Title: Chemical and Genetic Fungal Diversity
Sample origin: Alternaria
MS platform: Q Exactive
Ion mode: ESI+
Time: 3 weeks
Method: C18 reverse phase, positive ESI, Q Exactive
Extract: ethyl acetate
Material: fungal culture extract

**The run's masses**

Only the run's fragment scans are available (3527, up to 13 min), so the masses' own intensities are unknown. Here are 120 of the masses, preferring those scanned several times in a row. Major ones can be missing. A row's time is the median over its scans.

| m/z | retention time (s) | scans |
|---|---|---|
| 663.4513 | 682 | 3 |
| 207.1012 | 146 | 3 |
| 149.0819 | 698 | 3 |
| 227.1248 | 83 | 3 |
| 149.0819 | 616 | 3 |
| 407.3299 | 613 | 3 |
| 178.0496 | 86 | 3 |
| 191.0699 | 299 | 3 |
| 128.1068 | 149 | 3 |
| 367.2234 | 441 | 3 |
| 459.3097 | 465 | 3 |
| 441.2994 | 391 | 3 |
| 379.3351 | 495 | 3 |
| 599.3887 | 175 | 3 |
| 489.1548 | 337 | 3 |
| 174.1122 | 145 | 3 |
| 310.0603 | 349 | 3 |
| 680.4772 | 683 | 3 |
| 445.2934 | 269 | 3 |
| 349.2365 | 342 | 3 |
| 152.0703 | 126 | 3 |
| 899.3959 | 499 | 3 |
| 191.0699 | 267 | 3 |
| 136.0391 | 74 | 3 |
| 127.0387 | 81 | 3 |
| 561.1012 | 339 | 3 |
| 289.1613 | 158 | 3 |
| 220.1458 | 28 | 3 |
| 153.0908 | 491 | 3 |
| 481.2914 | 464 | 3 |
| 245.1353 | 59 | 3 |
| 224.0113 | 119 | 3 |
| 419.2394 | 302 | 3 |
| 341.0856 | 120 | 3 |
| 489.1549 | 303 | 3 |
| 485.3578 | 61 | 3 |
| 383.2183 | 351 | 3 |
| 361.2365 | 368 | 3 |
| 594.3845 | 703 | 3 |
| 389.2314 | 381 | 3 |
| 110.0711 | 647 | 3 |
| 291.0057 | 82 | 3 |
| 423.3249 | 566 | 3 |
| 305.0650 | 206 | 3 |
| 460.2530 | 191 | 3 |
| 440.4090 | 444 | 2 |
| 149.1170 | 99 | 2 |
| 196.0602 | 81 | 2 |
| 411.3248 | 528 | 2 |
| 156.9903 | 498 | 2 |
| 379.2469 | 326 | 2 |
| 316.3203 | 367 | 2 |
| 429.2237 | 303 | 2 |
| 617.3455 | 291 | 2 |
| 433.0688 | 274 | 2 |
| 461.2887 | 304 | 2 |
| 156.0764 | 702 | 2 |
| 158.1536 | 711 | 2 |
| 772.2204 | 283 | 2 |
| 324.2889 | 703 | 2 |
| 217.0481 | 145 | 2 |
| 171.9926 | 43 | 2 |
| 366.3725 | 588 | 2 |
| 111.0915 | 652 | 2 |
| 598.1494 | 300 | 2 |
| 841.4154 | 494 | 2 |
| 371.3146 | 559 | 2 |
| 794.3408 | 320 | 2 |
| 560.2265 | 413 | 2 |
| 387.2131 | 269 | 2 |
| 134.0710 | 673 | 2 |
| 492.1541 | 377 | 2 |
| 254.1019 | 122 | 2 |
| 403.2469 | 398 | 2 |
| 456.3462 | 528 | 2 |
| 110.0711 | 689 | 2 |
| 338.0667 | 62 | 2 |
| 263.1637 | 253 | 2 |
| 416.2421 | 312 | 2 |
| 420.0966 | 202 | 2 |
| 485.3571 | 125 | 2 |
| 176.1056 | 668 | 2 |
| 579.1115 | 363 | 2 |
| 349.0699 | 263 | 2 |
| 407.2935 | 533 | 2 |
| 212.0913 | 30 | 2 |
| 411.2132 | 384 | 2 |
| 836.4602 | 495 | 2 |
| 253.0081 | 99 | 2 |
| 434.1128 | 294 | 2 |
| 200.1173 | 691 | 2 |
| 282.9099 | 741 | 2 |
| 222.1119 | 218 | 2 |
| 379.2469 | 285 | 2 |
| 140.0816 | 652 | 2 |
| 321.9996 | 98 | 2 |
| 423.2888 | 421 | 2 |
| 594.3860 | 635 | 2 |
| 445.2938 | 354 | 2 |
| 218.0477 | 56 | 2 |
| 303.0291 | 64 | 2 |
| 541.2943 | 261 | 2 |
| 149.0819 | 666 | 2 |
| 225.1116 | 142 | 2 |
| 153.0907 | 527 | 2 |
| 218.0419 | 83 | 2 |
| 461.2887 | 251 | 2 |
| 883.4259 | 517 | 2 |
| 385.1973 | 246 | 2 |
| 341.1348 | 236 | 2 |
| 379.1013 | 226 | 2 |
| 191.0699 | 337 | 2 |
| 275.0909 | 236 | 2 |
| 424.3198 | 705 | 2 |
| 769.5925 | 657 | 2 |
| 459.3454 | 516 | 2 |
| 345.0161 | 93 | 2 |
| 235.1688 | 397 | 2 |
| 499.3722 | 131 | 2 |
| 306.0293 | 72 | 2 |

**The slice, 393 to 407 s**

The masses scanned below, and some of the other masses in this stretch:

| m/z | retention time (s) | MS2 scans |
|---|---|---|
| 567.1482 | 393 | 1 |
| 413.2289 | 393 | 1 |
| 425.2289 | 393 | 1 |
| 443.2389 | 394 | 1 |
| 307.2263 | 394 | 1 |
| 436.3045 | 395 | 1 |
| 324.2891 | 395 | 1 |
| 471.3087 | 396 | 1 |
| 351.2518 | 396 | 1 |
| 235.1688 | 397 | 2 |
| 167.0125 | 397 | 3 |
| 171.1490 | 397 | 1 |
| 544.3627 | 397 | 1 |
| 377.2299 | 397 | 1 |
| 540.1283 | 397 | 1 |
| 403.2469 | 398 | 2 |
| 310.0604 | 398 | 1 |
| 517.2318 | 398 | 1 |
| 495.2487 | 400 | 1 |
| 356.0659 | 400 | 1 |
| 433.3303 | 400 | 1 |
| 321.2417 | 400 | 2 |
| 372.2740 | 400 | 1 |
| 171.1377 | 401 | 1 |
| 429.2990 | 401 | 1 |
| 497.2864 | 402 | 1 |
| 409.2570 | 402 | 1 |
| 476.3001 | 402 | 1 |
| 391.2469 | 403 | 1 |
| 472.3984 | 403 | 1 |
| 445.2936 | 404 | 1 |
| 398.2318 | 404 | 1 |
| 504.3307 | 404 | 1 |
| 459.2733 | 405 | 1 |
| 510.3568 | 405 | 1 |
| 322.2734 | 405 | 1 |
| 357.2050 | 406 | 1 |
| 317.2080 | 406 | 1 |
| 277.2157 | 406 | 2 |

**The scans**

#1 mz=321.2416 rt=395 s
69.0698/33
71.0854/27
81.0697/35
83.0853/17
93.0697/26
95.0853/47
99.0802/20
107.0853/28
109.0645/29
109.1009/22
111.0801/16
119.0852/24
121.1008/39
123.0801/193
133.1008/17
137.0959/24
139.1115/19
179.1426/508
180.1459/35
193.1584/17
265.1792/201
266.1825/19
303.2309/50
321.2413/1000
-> Tentatively the lipid FA 20:4;O (C20H32O3, [M+H]+). Confidence 0.53.
Assigned peaks: 69.0698 C5H9+; 71.0854 C5H11+; 81.0697 C6H9+; 93.0697 C7H9+; 95.0853 C7H11+; 99.0802 C6H11O+; 107.0853 C8H11+; 109.0645 C7H9O+; 109.1009 C8H13+; 119.0852 C9H11+; 121.1008 C9H13+; 123.0801 C8H11O+; 137.0959 C9H13O+; 179.1426 C12H19O+; 265.1792 C16H25O3+ (loss of C4H8); 303.2309 C20H31O2+ (loss of H2O); 321.2413 precursor

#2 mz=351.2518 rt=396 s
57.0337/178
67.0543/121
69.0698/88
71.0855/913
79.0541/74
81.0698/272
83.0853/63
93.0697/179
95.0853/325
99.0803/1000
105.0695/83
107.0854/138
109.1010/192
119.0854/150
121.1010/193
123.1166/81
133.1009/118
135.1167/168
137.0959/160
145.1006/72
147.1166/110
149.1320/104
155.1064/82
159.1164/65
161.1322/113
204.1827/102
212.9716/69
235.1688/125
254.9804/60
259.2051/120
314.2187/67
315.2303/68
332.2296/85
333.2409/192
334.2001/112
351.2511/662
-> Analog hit: FA 18:3;O | [M+H]+ | delta +56.0262 | +C3H4O. 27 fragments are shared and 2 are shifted. That gives C21H34O4 ([M+H]+). Treat the relationship as a lead only.
Assigned peaks: 67.0543 C5H7+; 69.0698 C5H9+; 71.0855 C5H11+; 79.0541 C6H7+; 81.0698 C6H9+; 83.0853 C6H11+; 93.0697 C7H9+; 95.0853 C7H11+; 99.0803 C6H11O+; 105.0695 C8H9+; 107.0854 C8H11+; 109.1010 C8H13+; 119.0854 C9H11+; 121.1010 C9H13+; 123.1166 C9H15+; 133.1009 C10H13+; 135.1167 C10H15+; 137.0959 C9H13O+; 145.1006 C11H13+; 147.1166 C11H15+; 149.1320 C11H17+; 155.1064 C9H15O2+; 159.1164 C12H15+; 161.1322 C12H17+; 235.1688 C15H23O2+; 333.2409 C21H33O3+ (loss of H2O); 351.2511 precursor

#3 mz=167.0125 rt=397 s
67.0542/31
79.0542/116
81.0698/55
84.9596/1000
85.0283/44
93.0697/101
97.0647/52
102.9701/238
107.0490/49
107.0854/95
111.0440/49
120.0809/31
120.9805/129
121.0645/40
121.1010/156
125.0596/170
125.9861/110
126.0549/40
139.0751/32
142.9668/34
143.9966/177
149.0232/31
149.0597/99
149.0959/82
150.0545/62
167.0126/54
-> Likely inorganic or metal-containing ion. This scan alone may not settle the call. Confidence 0.78.

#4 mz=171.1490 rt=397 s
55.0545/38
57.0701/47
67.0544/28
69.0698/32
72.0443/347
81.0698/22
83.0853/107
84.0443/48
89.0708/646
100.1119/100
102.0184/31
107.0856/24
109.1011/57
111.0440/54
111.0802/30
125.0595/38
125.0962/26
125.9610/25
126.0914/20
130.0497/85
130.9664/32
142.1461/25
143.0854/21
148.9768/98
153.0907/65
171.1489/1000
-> [M+H]+ of C9H18N2O; best candidate, uncertain: 3-Cyclohexyl-1,1-dimethylurea, CN(C)C(=O)NC1CCCCC1. Confidence 0.60.
Assigned peaks: 55.0545 C4H7+; 57.0701 C4H9+; 67.0544 C5H7+; 69.0698 C5H9+; 72.0443 C3H6NO+ (loss of C6H13N); 83.0853 C6H11+ (loss of C3H8N2O); 84.0443 C4H6NO+ (loss of C5H13N); 89.0708 C3H9N2O+ (loss of C6H10); 100.1119 C6H14N+ (loss of C3H5NO); 109.1011 C8H13+ (loss of CH6N2O); 111.0802 C7H11O+ (loss of C2H8N2); 125.0962 C8H13O+ (loss of CH6N2); 171.1489 precursor
Chance of each structure for C9H18N2O [M+H]+: 3-Cyclohexyl-1,1-dimethylurea, CN(C)C(=O)NC1CCCCC1 0.60; none of these 0.40

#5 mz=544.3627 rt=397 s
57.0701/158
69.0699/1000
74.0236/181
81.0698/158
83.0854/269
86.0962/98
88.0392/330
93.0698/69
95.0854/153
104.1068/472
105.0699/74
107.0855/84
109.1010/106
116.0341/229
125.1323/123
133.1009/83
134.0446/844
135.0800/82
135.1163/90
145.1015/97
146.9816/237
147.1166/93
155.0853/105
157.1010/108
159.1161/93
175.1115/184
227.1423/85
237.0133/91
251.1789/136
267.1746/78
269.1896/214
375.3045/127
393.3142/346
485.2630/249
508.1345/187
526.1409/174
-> Ion formula probably C32H50NO6+. Another ion of the same compound would help confirm this. Confidence 0.73.
Assigned peaks: 57.0701 C4H9+; 69.0699 C5H9+; 74.0236 C2H4NO2+; 81.0698 C6H9+; 83.0854 C6H11+; 86.0962 C5H12N+; 88.0392 C3H6NO2+; 93.0698 C7H9+; 95.0854 C7H11+; 104.1068 C5H14NO+; 105.0699 C8H9+; 107.0855 C8H11+; 109.1010 C8H13+; 116.0341 C4H6NO3+; 125.1323 C9H17+; 133.1009 C10H13+; 134.0446 C4H8NO4+; 135.0800 C9H11O+; 135.1163 C10H15+; 145.1015 C11H13+; 147.1166 C11H15+; 155.0853 C12H11+; 157.1010 C12H13+; 159.1161 C12H15+; 175.1115 C12H15O+; 227.1423 C16H19O+; 251.1789 C19H23+; 267.1746 C19H23O+; 269.1896 C19H25O+; 375.3045 C28H39+; 393.3142 C28H41O+

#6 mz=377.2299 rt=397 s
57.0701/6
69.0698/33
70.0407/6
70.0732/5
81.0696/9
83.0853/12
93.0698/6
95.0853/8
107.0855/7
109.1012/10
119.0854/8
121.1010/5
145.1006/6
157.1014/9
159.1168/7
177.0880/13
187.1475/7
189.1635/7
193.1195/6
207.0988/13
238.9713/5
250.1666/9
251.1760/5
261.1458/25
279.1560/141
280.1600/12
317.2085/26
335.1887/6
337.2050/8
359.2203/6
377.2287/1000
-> Likely formula C20H34O5 ([M+Na]+, ion C20H34NaO5+). Confidence 0.89.
Assigned peaks: 57.0701 C4H9+; 69.0698 C5H9+; 81.0696 C6H9+; 83.0853 C6H11+; 93.0698 C7H9+; 95.0853 C7H11+; 107.0855 C8H11+; 109.1012 C8H13+; 119.0854 C9H11+; 145.1006 C11H13+; 157.1014 C12H13+; 159.1168 C12H15+; 177.0880 C9H14NaO2+; 187.1475 C14H19+; 189.1635 C14H21+; 193.1195 C10H18NaO2+; 207.0988 C10H16NaO3+; 261.1458 C14H22NaO3+; 279.1560 C14H24NaO4+ (loss of C6H10O); 317.2085 C18H30NaO3+ (loss of C2H4O2); 377.2287 precursor
Chance of each structure for C20H34O5 [M+Na]+: CCC1OC(=O)C(C)=CC(C)C(O)C(C)CCC(=O)C(C)C(O)C1C 0.07; CCC1OC(=O)C(C)C(O)C(C)C(O)C(C)CCC(=O)C(C)=CC1C 0.06; none of these 0.87

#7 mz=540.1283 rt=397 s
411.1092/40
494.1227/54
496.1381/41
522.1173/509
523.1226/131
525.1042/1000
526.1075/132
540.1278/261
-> Tentatively Fredericamycin A, CC=CC=Cc1cc2cc3c(c(O)c2c(=O)[nH]1)C1(CC3)C(O)=c2c(=O)c3c(=O)cc(OC)c(=O)c=3c(=O)c2=C1O or a related isomer (C30H21NO9, [M+H]+). Confidence 0.52. Class: Isoquinolines and derivatives.
Assigned peaks: 494.1227 C29H20NO7+ (loss of CH2O2); 496.1381 C29H22NO7+ (loss of CO2); 522.1173 C30H20NO8+ (loss of H2O); 525.1042 C29H19NO9+•; 540.1278 precursor
Chance of each structure for C30H21NO9 [M+H]+: Fredericamycin A, CC=CC=Cc1cc2cc3c(c(O)c2c(=O)[nH]1)C1(CC3)C(O)=c2c(=O)c3c(=O)cc(OC)c(=O)c=3c(=O)c2=C1O 0.30; CC=CC=Cc1cc2cc3c(c(O)c2c(=O)[nH]1)CC1(C3)C(O)=c2c(=O)c3c(=O)cc(OC)c(=O)c=3c(=O)c2=C1O 0.06; none of these 0.64

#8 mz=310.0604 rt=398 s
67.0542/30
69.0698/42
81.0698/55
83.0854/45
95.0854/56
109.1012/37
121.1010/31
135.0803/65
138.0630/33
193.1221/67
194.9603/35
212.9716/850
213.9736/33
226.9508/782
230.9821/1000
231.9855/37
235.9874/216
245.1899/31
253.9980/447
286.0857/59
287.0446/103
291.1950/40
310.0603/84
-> Likely inorganic or metal-containing ion. Confidence 0.80.

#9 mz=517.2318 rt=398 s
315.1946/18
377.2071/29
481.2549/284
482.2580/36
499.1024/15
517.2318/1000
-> Likely formula C27H39ClO6 ([M+Na]+, ion C27H39ClNaO6+). This scan alone may not settle the call. Confidence 0.81.
Assigned peaks: 315.1946 C20H27O3+; 481.2549 C27H38NaO6+ (loss of HCl); 517.2318 precursor

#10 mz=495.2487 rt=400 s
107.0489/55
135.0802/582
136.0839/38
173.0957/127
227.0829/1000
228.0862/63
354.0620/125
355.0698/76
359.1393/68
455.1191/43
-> Comes out with scan 9, and together they fit one molecule, C27H39ClO6, as [M+Na]+ there and [M+H]+ here. That would make the ion C27H40ClO6+.
Assigned peaks: 107.0489 C7H7O+; 135.0802 C9H11O+; 173.0957 C12H13O+; 227.0829 C12H16ClO2+
Chance of each structure for C27H39ClO6 [M+H]+: CCCCOCCOCC(O)COc1ccc(C(C)(C)c2ccc(OCC(O)CCl)cc2)cc1 (in silico) 0.22; none of these 0.78

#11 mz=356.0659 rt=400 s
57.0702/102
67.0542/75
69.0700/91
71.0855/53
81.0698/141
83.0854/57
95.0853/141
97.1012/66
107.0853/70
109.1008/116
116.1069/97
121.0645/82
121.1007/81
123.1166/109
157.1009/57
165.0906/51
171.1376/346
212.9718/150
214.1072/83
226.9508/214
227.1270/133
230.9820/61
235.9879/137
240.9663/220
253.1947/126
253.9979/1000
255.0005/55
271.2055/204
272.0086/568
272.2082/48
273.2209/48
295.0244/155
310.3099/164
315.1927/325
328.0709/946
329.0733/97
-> Precursor loses CO to 328.0709. By mass alone: 123.1166 C9H15+, 121.1007 C9H13+, 121.0645 C8H9O+, 116.1069 C6H14NO+, 109.1008 C8H13+, 107.0853 C8H11+, 97.1012 C7H13+, 95.0853 C7H11+, 83.0854 C6H11+, 81.0698 C6H9+, 71.0855 C5H11+, 69.0700 C5H9+, 67.0542 C5H7+, 57.0702 C4H9+.

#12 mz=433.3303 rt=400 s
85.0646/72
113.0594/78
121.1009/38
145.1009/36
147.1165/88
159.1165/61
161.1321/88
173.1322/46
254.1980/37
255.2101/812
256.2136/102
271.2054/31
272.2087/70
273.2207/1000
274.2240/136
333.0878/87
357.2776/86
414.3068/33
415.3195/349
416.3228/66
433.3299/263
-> Tentatively Barbourgenin, CC1C2C(CC3C4CCC5CC(O)CCC5(C)C4CCC32C)OC12CCC(CO)CO2 or a related isomer (C27H44O4, [M+H]+). Confidence 0.50.
Assigned peaks: 85.0646 C5H9O+; 113.0594 C6H9O2+; 147.1165 C11H15+; 159.1165 C12H15+; 161.1321 C12H17+; 173.1322 C13H17+; 255.2101 C19H27+; 273.2207 C19H29O+; 357.2776 C24H37O2+ (loss of C3H8O2); 415.3195 C27H43O3+ (loss of H2O); 433.3299 precursor

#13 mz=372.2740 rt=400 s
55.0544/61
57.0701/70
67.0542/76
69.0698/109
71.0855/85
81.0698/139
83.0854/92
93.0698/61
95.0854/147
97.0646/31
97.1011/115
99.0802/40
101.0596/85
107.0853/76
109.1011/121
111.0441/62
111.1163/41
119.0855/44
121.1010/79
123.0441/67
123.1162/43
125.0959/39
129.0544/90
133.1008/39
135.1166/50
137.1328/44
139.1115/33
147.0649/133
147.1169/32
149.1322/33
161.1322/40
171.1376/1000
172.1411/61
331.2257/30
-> Appears at about the same time as scan 6, and the two masses fit one molecule, C20H34O5, as [M+Na]+ there and [M+NH4]+ here. The ion is then C20H38NO5+.
Assigned peaks: 55.0544 C4H7+; 57.0701 C4H9+; 67.0542 C5H7+; 69.0698 C5H9+; 71.0855 C5H11+; 81.0698 C6H9+; 83.0854 C6H11+; 93.0698 C7H9+; 95.0854 C7H11+; 97.1011 C7H13+; 101.0596 C5H9O2+; 107.0853 C8H11+; 109.1011 C8H13+; 111.0441 C6H7O2+; 111.1163 C8H15+; 119.0855 C9H11+; 121.1010 C9H13+; 123.0441 C7H7O2+; 123.1162 C9H15+; 129.0544 C6H9O3+; 135.1166 C10H15+; 137.1328 C10H17+; 147.0649 C6H11O4+; 171.1376 C10H19O2+

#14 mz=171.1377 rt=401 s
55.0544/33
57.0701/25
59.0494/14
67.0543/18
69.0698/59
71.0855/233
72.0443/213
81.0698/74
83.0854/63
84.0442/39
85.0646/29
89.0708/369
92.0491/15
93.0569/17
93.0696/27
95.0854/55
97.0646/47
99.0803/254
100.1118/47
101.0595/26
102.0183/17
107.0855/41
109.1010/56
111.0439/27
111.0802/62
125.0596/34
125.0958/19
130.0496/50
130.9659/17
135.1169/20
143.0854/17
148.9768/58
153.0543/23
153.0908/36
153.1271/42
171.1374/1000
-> Likely formula C10H18O2 ([M+H]+, ion C10H19O2+). Confidence 0.97.
Assigned peaks: 55.0544 C4H7+; 57.0701 C4H9+; 67.0543 C5H7+; 69.0698 C5H9+; 71.0855 C5H11+; 81.0698 C6H9+ (loss of C4H10O2); 83.0854 C6H11+ (loss of C4H8O2); 85.0646 C5H9O+ (loss of C5H10O); 93.0696 C7H9+; 95.0854 C7H11+ (loss of C3H8O2); 97.0646 C6H9O+ (loss of C4H10O); 99.0803 C6H11O+ (loss of C4H8O); 101.0595 C5H9O2+ (loss of C5H10); 107.0855 C8H11+; 109.1010 C8H13+ (loss of C2H6O2); 111.0802 C7H11O+ (loss of C3H8O); 125.0958 C8H13O+ (loss of C2H6O); 135.1169 C10H15+ (loss of 2 H2O); 153.1271 C10H17O+ (loss of H2O); 171.1374 precursor
Chance of each structure for C10H18O2 [M+H]+: 3-methylnonane-2,4-dione, CCCCCC(=O)C(C)C(C)=O 0.12; none of these 0.88

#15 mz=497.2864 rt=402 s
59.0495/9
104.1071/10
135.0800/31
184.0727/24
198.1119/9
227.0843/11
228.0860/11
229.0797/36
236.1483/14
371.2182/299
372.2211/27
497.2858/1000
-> Likely formula C28H42O6 ([M+Na]+, ion C28H42NaO6+). Confidence 0.85.
Assigned peaks: 135.0800 C9H11O+; 371.2182 C21H32NaO4+; 497.2858 precursor

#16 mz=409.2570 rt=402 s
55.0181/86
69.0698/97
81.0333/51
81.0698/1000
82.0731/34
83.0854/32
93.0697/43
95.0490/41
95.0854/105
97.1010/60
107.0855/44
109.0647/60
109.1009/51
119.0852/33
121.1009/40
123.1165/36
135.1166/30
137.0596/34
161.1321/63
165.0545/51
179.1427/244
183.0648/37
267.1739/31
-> Ion formula probably C23H37O6+. Confidence 0.60.
Assigned peaks: 55.0181 C3H3O+; 69.0698 C5H9+; 81.0333 C5H5O+; 81.0698 C6H9+; 93.0697 C7H9+; 95.0490 C6H7O+; 95.0854 C7H11+; 97.1010 C7H13+; 107.0855 C8H11+; 109.0647 C7H9O+; 109.1009 C8H13+; 121.1009 C9H13+; 161.1321 C12H17+; 165.0545 C9H9O3+; 179.1427 C12H19O+

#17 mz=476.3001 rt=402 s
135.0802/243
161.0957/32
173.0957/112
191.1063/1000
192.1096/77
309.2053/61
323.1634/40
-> Likely CCCCOCCOCC(O)COc1ccc(C(C)(C)c2ccc(OCC3CO3)cc2)cc1 (C27H38O6, [M+NH4]+). Confidence 0.78. Class: Benzene and substituted derivatives.
Assigned peaks: 135.0802 C9H11O+; 173.0957 C12H13O+; 191.1063 C12H15O2+; 309.2053 C18H29O4+
Chance of each structure for C27H38O6 [M+NH4]+: CCCCOCCOCC(O)COc1ccc(C(C)(C)c2ccc(OCC3CO3)cc2)cc1 0.78; none of these 0.22

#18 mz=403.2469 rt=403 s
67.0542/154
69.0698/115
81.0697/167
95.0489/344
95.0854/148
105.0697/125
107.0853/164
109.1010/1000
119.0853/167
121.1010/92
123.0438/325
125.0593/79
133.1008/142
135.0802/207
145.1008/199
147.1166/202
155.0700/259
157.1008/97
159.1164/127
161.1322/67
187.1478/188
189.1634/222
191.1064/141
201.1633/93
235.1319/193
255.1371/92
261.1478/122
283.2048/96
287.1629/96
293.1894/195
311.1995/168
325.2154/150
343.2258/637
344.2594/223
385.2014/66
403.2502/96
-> Likely formula C24H34O5 ([M+H]+, ion C24H35O5+). Confidence 0.79. Class: Prenol lipids.
Assigned peaks: 67.0542 C5H7+; 69.0698 C5H9+; 81.0697 C6H9+; 95.0489 C6H7O+; 95.0854 C7H11+; 105.0697 C8H9+; 107.0853 C8H11+; 109.1010 C8H13+; 119.0853 C9H11+; 121.1010 C9H13+; 123.0438 C7H7O2+; 125.0593 C7H9O2+; 133.1008 C10H13+; 135.0802 C9H11O+; 145.1008 C11H13+; 147.1166 C11H15+; 155.0700 C8H11O3+; 157.1008 C12H13+; 159.1164 C12H15+; 161.1322 C12H17+; 187.1478 C14H19+; 189.1634 C14H21+; 191.1064 C12H15O2+; 201.1633 C15H21+; 235.1319 C14H19O3+; 255.1371 C17H19O2+; 261.1478 C16H21O3+; 283.2048 C20H27O+; 287.1629 C18H23O3+; 293.1894 C21H25O+; 311.1995 C21H27O2+ (loss of C3H8O3); 325.2154 C22H29O2+ (loss of C2H6O3); 343.2258 C22H31O3+ (loss of C2H4O2); 403.2502 precursor

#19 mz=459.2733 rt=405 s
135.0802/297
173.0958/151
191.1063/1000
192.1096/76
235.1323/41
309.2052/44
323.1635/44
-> Elutes with scan 17, and together they fit one molecule, C27H38O6, as [M+NH4]+ there and [M+H]+ here. Likely CCCCOCCOCC(O)COc1ccc(C(C)(C)c2ccc(OCC3CO3)cc2)cc1 (C27H38O6, [M+H]+). Confidence 0.71. Class: Benzene and substituted derivatives.
Assigned peaks: 135.0802 C9H11O+; 173.0958 C12H13O+; 191.1063 C12H15O2+; 235.1323 C14H19O3+; 309.2052 C18H29O4+
Chance of each structure for C27H38O6 [M+H]+: CCCCOCCOCC(O)COc1ccc(C(C)(C)c2ccc(OCC3CO3)cc2)cc1 0.71; none of these 0.29

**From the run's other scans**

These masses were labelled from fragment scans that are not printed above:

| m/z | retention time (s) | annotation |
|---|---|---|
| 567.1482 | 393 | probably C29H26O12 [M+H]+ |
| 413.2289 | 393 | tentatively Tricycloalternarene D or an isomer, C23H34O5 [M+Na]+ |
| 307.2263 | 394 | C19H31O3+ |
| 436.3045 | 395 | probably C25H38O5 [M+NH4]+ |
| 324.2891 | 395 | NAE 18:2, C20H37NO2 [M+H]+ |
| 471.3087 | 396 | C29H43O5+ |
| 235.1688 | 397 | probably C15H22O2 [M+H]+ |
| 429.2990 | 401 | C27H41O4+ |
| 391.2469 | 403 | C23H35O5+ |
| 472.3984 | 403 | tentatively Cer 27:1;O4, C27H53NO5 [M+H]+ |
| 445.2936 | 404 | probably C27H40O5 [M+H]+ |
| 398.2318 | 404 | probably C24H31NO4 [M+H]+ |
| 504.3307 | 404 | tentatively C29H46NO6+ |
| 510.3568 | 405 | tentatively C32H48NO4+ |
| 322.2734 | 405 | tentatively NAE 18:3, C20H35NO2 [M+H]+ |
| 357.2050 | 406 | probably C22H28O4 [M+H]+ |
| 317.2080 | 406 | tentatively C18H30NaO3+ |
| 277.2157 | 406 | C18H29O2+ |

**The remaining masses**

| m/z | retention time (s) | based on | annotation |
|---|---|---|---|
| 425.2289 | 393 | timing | probably [M+Na]+ of the molecule that gives 403.2469 (C24H34O5) |
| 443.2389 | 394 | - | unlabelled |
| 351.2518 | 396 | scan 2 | probably C21H34O4 [M+H]+ |
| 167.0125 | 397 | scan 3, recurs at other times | probably an inorganic or metal-containing ion (perhaps background, or a peak's tail) |
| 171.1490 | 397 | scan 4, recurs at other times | tentatively 3-Cyclohexyl-1,1-dimethylurea, C9H18N2O [M+H]+ (perhaps background, or a peak's tail) |
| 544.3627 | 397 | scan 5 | tentatively C32H50NO6+ |
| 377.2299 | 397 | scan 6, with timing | probably [M+Na]+ of the molecule that gives 372.2740 (C20H34O5) |
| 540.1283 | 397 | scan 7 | tentatively Fredericamycin A or an isomer, C30H21NO9 [M+H]+ |
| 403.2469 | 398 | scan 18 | probably C24H34O5 [M+H]+ |
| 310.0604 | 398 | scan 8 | probably an inorganic or metal-containing ion |
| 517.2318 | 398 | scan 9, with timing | probably [M+Na]+ of the molecule that gives 495.2487 (C27H39ClO6) |
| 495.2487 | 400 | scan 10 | probably C27H39ClO6 [M+H]+ |
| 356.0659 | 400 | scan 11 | unlabelled |
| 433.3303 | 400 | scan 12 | tentatively Barbourgenin or an isomer, C27H44O4 [M+H]+ |
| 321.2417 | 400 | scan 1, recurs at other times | tentatively FA 20:4;O, C20H32O3 [M+H]+ (perhaps background, or a peak's tail) |
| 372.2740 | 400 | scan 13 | probably C20H34O5 [M+NH4]+ |
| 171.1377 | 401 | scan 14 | probably C10H18O2 [M+H]+ |
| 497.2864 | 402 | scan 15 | probably C28H42O6 [M+Na]+ |
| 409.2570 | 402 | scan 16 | tentatively C23H37O6+ |
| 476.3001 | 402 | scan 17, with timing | probably [M+NH4]+ of the molecule that gives 459.2733 (C27H38O6), usually a lab contaminant |
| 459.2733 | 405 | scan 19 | likely CCCCOCCOCC(O)COc1ccc(C(C)(C)c2ccc(OCC3CO3)cc2)cc1, C27H38O6 [M+H]+, usually a lab contaminant |

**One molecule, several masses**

- At 398 s, 2 masses probably come from one molecule, C24H34O5: 403.2469 [M+H]+ and 425.2289 [M+Na]+.
- At 400 s, 2 masses probably come from one molecule, C27H39ClO6: 495.2487 [M+H]+ and 517.2318 [M+Na]+.
- At 400 s, 2 masses probably come from one molecule, C20H34O5: 372.2740 [M+NH4]+ and 377.2299 [M+Na]+.
- At 405 s, 2 masses probably come from one molecule, likely CCCCOCCOCC(O)COc1ccc(C(C)(C)c2ccc(OCC3CO3)cc2)cc1 (C27H38O6), usually a lab contaminant: 459.2733 [M+H]+ and 476.3001 [M+NH4]+.